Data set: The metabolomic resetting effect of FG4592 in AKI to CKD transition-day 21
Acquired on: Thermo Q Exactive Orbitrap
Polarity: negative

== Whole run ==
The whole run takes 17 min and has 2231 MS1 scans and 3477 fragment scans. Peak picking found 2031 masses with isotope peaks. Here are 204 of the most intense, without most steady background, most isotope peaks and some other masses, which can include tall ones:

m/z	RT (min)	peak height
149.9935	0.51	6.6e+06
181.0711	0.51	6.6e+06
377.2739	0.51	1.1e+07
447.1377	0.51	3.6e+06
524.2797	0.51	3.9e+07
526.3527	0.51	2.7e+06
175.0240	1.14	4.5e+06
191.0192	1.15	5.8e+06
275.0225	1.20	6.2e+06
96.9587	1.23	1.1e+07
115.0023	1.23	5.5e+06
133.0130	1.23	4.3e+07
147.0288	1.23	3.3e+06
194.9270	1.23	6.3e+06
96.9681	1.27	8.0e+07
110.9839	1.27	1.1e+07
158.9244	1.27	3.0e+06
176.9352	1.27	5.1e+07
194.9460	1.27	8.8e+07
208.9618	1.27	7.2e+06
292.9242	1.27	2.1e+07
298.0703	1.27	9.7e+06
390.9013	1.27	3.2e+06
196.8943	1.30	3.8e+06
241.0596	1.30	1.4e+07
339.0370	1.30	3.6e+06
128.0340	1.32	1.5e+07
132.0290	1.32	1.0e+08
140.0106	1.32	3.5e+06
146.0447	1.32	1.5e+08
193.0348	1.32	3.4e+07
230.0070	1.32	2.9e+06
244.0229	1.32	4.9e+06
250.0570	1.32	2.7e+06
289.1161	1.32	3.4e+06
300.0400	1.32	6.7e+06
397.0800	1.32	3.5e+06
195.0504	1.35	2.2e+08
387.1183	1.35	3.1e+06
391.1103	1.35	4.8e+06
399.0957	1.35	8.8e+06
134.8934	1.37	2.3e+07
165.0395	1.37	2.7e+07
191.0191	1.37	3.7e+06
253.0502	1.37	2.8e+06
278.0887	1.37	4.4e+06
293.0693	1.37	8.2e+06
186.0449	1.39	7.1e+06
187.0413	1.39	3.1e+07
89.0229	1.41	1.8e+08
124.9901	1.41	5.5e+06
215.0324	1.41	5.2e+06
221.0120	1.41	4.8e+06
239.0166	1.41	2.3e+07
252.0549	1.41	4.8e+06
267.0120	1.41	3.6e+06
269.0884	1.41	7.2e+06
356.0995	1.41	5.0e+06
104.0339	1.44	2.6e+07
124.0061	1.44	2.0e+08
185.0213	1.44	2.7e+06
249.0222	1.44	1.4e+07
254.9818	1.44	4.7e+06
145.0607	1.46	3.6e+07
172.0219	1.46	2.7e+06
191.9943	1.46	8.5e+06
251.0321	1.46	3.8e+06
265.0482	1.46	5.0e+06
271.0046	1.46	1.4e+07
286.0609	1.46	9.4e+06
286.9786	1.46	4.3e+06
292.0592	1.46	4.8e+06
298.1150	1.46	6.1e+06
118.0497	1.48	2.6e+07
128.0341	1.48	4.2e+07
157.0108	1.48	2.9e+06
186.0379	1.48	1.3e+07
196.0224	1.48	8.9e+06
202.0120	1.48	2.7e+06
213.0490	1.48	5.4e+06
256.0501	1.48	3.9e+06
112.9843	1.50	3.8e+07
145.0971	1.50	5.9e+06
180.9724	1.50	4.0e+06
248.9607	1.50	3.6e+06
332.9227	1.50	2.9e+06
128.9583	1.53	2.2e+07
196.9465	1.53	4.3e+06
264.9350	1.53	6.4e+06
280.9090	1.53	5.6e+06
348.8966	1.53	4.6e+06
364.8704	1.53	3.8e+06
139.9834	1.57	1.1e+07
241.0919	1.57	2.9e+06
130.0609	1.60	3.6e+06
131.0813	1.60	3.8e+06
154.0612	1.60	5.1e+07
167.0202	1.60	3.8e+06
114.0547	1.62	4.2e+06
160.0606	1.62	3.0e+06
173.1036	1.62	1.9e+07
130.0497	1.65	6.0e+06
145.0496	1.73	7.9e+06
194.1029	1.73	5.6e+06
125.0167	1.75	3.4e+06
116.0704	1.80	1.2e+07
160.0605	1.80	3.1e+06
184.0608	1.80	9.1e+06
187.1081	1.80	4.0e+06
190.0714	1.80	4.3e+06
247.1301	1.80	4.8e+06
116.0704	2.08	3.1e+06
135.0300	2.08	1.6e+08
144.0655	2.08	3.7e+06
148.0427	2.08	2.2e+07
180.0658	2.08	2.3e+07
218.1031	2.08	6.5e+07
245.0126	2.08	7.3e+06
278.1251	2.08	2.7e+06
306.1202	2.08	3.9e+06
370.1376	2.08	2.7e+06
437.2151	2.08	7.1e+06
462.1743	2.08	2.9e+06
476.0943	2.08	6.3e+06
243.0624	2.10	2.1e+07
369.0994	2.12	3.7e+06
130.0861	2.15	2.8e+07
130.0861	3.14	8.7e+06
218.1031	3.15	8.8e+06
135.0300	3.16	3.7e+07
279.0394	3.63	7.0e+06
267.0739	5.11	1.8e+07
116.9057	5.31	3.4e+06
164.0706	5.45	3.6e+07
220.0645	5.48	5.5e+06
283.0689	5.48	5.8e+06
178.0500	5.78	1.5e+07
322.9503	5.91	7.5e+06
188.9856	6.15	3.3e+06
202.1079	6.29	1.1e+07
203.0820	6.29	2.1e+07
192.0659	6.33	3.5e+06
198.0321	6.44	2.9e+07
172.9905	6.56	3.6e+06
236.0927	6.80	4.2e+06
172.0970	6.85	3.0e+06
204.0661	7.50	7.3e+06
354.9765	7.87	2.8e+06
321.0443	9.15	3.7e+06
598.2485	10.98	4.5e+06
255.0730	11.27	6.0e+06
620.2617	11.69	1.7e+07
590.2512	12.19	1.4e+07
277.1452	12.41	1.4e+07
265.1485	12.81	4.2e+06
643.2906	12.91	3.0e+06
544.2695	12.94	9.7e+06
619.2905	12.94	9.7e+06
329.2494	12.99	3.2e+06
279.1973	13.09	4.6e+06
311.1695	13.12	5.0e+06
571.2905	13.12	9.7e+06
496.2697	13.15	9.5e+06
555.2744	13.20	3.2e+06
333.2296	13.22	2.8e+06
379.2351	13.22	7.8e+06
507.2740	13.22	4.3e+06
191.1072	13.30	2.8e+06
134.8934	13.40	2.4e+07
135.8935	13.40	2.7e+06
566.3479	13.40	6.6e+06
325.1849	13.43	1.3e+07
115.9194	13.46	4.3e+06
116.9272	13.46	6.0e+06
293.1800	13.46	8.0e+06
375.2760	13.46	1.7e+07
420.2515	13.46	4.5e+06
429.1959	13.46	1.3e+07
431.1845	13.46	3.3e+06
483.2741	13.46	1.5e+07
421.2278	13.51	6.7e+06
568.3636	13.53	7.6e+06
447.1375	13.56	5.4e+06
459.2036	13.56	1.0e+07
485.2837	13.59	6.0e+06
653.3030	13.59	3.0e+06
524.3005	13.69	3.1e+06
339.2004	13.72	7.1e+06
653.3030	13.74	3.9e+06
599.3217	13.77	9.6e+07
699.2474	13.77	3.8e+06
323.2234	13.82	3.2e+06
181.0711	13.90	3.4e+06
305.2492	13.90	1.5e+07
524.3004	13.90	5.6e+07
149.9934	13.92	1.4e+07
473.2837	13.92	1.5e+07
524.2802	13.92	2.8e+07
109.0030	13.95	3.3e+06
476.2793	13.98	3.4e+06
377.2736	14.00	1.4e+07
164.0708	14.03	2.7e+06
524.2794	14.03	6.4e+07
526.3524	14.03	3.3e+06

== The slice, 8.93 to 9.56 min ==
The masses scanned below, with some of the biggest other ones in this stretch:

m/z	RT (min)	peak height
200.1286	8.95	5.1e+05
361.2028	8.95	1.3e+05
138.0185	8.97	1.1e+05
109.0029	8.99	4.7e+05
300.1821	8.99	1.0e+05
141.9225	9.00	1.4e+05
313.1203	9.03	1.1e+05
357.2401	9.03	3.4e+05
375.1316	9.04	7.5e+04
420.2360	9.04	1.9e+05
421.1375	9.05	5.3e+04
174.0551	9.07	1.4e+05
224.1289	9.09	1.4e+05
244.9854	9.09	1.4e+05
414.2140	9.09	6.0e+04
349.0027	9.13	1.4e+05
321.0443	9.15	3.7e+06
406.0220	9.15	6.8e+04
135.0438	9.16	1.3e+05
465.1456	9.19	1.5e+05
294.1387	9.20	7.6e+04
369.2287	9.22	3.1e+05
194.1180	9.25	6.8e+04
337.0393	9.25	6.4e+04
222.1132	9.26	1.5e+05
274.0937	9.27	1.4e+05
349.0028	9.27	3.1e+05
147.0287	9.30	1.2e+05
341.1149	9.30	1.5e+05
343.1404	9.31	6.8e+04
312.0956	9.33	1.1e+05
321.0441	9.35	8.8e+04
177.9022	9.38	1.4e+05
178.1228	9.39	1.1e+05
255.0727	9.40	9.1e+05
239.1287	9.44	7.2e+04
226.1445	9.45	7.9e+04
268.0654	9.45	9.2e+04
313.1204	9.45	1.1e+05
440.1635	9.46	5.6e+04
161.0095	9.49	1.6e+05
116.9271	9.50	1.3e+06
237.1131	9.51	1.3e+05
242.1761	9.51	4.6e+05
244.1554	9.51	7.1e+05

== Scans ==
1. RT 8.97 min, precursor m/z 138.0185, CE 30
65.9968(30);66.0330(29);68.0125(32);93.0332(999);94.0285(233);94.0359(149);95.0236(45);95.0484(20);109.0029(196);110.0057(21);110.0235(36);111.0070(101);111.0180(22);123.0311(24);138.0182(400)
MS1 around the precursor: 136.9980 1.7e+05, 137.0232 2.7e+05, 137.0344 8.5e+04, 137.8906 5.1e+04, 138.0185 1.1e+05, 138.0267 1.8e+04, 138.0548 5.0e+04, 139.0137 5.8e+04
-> C6H4NO3-; most likely C6H5NO3 as [M-H]-. No structure assigned. The spectrum may be mixed.

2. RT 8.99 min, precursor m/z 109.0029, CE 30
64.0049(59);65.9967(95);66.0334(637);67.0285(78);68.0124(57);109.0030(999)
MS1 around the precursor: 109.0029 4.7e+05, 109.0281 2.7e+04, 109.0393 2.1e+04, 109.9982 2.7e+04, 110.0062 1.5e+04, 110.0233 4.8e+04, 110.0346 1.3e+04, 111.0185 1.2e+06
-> Mass differences fit HNCO to 65.9967. Formula: undetermined. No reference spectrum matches.

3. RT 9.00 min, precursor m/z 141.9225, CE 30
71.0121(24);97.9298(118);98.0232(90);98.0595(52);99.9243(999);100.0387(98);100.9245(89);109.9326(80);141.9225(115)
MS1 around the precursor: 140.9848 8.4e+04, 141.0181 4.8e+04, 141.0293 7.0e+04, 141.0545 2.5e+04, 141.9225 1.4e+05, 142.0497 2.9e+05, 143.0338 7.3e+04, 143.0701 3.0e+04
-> Likely inorganic or metal-containing ion. The spectrum may be mixed.

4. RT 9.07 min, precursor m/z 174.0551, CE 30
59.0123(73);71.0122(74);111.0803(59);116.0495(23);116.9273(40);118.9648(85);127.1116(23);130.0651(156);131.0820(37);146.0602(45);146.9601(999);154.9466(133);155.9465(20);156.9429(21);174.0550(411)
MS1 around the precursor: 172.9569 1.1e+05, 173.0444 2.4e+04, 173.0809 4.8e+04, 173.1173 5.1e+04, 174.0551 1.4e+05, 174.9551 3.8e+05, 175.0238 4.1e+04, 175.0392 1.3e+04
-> C10H8NO2-; most likely C10H9NO2 as [M-H]-. No structure assigned. Much of the strong signal is not assigned to this ion.

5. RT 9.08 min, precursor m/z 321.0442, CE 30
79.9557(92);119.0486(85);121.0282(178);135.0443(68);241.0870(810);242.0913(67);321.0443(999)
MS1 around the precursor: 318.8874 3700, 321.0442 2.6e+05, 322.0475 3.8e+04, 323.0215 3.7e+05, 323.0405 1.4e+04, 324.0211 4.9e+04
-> C15H13O6S-; most likely C15H14O6S as [M-H]-. No structure assigned.
Chance of each structure for C15H14O6S [M-H]-:
  O=S(=O)(O)Oc1ccc(C2COc3cc(O)ccc3C2)cc1 44%
  O=S(=O)(O)Oc1ccc2c(c1)OCC(c1ccc(O)cc1)C2 (in silico) 3%
  none of these 53%
Peaks:
  321.0443 = C15H13O6S- (precursor)
  241.0870 = C15H13O3- (SO3 lost)
  135.0443 = C8H7O2-
  121.0282 = C7H5O2-
  119.0486 = C8H7O-

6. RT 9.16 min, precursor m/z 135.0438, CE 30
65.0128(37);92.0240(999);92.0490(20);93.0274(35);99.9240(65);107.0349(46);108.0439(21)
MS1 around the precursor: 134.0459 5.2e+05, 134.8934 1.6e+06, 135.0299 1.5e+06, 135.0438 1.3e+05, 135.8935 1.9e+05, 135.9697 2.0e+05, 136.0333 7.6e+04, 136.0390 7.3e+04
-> C8H7O2-; most likely C8H8O2 as [M-H]-. No structure assigned. The spectrum may be mixed.

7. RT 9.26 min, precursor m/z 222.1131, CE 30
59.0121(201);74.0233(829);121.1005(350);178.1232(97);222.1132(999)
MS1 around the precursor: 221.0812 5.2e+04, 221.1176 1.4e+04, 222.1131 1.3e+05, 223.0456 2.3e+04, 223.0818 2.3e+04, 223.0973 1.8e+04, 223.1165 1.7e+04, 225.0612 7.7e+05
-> C12H16NO3-; most likely C12H17NO3 as [M-H]-. No structure assigned. Class: Carboxylic acids and derivatives.
Peaks:
  222.1132 = C12H16NO3- (precursor)
  178.1232 = C11H16NO- (CO2 lost)
  121.1005 = C9H13-
  74.0233 = C2H4NO2-
  59.0121 = C2H3O2-

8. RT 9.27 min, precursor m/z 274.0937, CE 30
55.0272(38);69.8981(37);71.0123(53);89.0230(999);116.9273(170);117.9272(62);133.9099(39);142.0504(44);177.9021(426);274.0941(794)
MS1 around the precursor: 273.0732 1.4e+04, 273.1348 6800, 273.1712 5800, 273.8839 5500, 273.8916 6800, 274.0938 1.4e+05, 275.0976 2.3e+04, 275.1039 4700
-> Fragments with one fitting formula: 89.0230 C3H5O3-, 71.0123 C3H3O2-. Often a marker: 89.0230 (lactate); isomers are possible. Formula: undetermined. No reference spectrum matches.

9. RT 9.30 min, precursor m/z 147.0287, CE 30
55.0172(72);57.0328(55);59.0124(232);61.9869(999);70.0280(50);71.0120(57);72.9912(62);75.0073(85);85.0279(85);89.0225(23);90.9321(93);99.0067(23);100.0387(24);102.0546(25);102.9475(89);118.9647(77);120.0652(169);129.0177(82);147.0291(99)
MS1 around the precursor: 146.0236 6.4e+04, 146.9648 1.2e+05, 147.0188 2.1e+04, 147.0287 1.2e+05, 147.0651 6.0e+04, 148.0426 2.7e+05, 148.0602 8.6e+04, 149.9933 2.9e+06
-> Tentative composition C5H7O5-. This ion alone may not settle the call. Much of the strong signal is not assigned to this ion. The spectrum may be mixed.

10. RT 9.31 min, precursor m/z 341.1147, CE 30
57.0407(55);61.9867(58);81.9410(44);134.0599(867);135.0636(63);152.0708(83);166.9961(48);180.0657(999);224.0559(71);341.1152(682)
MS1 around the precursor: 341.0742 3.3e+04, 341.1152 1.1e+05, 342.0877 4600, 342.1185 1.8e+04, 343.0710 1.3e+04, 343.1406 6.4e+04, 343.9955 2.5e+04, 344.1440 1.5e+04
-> Ranked ion formulas (unconfirmed): C18H17N2O5-, score 0.23. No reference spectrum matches.

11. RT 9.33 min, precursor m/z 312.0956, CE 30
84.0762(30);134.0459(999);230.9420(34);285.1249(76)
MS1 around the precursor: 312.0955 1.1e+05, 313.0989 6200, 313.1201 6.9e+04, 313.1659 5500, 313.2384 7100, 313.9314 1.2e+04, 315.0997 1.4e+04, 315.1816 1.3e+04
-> Tentative composition C11H14N5O6-.

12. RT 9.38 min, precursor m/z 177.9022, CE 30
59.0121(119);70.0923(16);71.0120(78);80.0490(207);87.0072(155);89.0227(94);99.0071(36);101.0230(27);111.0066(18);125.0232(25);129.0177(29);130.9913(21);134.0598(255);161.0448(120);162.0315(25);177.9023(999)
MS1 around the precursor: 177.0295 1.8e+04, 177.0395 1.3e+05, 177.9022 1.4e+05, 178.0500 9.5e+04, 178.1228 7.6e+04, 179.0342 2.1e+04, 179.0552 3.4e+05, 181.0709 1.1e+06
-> Formula: undetermined. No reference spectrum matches. The spectrum may be mixed.

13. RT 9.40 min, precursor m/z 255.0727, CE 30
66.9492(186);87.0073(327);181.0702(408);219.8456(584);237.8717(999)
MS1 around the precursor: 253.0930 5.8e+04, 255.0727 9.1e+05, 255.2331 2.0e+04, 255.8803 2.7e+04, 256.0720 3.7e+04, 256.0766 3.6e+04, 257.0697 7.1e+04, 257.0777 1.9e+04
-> Mass differences fit C2H2O3 to 181.0702. Fragments with one fitting formula: 87.0073 C3H3O3-. Formula: undetermined. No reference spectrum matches.

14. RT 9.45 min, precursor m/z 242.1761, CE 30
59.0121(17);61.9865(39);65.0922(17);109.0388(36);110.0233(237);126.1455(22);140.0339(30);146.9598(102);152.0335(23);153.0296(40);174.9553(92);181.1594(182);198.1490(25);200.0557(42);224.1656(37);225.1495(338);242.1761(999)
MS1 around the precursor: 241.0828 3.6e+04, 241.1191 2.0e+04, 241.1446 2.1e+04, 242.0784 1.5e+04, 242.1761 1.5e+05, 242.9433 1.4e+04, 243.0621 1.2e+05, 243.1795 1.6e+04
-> Composition C13H24NO3-; not identified further. Class: Fatty Acyls.
Peaks:
  242.1761 = C13H24NO3- (precursor)
  225.1495 = C13H21O3- (NH3 lost)
  224.1656 = C13H22NO2- (H2O lost)
  198.1490 = C11H20NO2- (C2H4O lost)
  181.1594 = C12H21O- (CH3NO2 lost)
  110.0233 = C5H4NO2-
  59.0121 = C2H3O2-

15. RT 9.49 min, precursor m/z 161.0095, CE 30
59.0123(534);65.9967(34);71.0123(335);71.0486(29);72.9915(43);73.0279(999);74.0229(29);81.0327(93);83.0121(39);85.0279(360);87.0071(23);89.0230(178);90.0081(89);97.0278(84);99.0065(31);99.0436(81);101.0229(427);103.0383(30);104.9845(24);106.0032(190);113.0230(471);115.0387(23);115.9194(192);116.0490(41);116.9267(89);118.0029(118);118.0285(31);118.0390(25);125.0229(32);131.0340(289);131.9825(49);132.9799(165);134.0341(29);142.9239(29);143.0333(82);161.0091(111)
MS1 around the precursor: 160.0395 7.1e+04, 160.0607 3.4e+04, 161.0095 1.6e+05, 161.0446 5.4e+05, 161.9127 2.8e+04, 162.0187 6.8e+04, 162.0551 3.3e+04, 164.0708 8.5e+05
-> Ranked ion formulas (unconfirmed): C5H5O6-, score 0.63. If C5H5O6-: fragments: 89.0230 C3H5O3-, 73.0279 C3H5O2-, 72.9915 C2HO3-, 71.0123 C3H3O2-, 59.0123 C2H3O2-. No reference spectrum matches. The spectrum may be mixed.

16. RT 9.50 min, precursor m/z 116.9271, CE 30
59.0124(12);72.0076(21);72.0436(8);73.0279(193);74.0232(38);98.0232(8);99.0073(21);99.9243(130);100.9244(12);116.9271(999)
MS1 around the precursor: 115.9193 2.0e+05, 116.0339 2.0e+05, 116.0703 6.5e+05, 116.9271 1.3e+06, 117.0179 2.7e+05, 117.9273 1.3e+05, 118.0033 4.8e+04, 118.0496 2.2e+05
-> Formula: undetermined. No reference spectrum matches.

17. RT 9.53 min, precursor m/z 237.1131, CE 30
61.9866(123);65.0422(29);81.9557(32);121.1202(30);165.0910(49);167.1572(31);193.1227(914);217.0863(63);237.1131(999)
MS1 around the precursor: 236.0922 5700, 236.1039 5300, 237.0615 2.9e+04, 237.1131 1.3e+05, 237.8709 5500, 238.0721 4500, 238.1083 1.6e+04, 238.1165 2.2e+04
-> Mass differences fit CO2 to 193.1227. Ranked ion formulas (unconfirmed): C13H17O4-, score 0.80. If C13H17O4-: peaks explained: 193.1227 C12H17O2-, 165.0910 C10H13O2-. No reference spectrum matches.

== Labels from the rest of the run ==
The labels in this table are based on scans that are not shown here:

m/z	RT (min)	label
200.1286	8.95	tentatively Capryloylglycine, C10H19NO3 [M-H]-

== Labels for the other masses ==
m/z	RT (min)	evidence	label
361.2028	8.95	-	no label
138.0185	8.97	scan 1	probably C6H5NO3 [M-H]- (the spectrum may be mixed)
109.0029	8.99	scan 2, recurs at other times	no label (perhaps background, or a peak's tail)
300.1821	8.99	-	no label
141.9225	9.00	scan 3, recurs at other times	probably an inorganic or metal-containing ion (perhaps background, or a peak's tail)
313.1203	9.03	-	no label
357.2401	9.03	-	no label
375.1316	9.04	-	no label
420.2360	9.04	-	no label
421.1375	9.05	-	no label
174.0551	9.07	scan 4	probably C10H9NO2 [M-H]- (the spectrum may be mixed)
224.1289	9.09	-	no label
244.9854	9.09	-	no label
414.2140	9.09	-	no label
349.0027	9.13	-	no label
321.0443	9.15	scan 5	probably C15H14O6S [M-H]-
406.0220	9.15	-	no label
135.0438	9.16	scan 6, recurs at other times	probably C8H8O2 [M-H]- (the spectrum may be mixed) (perhaps background, or a peak's tail)
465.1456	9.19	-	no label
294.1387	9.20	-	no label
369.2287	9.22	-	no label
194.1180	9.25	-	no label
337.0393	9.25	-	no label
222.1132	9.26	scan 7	probably C12H17NO3 [M-H]-
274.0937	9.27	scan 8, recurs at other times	no label (perhaps background, or a peak's tail)
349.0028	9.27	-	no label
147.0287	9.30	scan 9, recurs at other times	tentatively C5H7O5- (the spectrum may be mixed) (perhaps background, or a peak's tail)
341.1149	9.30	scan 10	no label
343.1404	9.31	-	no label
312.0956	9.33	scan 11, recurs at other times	tentatively C11H14N5O6- (perhaps background, or a peak's tail)
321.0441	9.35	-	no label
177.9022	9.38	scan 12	no label
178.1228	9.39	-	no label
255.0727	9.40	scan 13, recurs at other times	no label (perhaps background, or a peak's tail)
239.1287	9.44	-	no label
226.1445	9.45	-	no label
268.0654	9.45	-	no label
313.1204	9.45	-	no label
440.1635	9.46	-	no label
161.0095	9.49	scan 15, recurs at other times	no label (perhaps background, or a peak's tail)
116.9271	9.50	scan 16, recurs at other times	no label (perhaps background, or a peak's tail)
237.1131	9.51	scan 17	no label
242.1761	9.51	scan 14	C13H24NO3-
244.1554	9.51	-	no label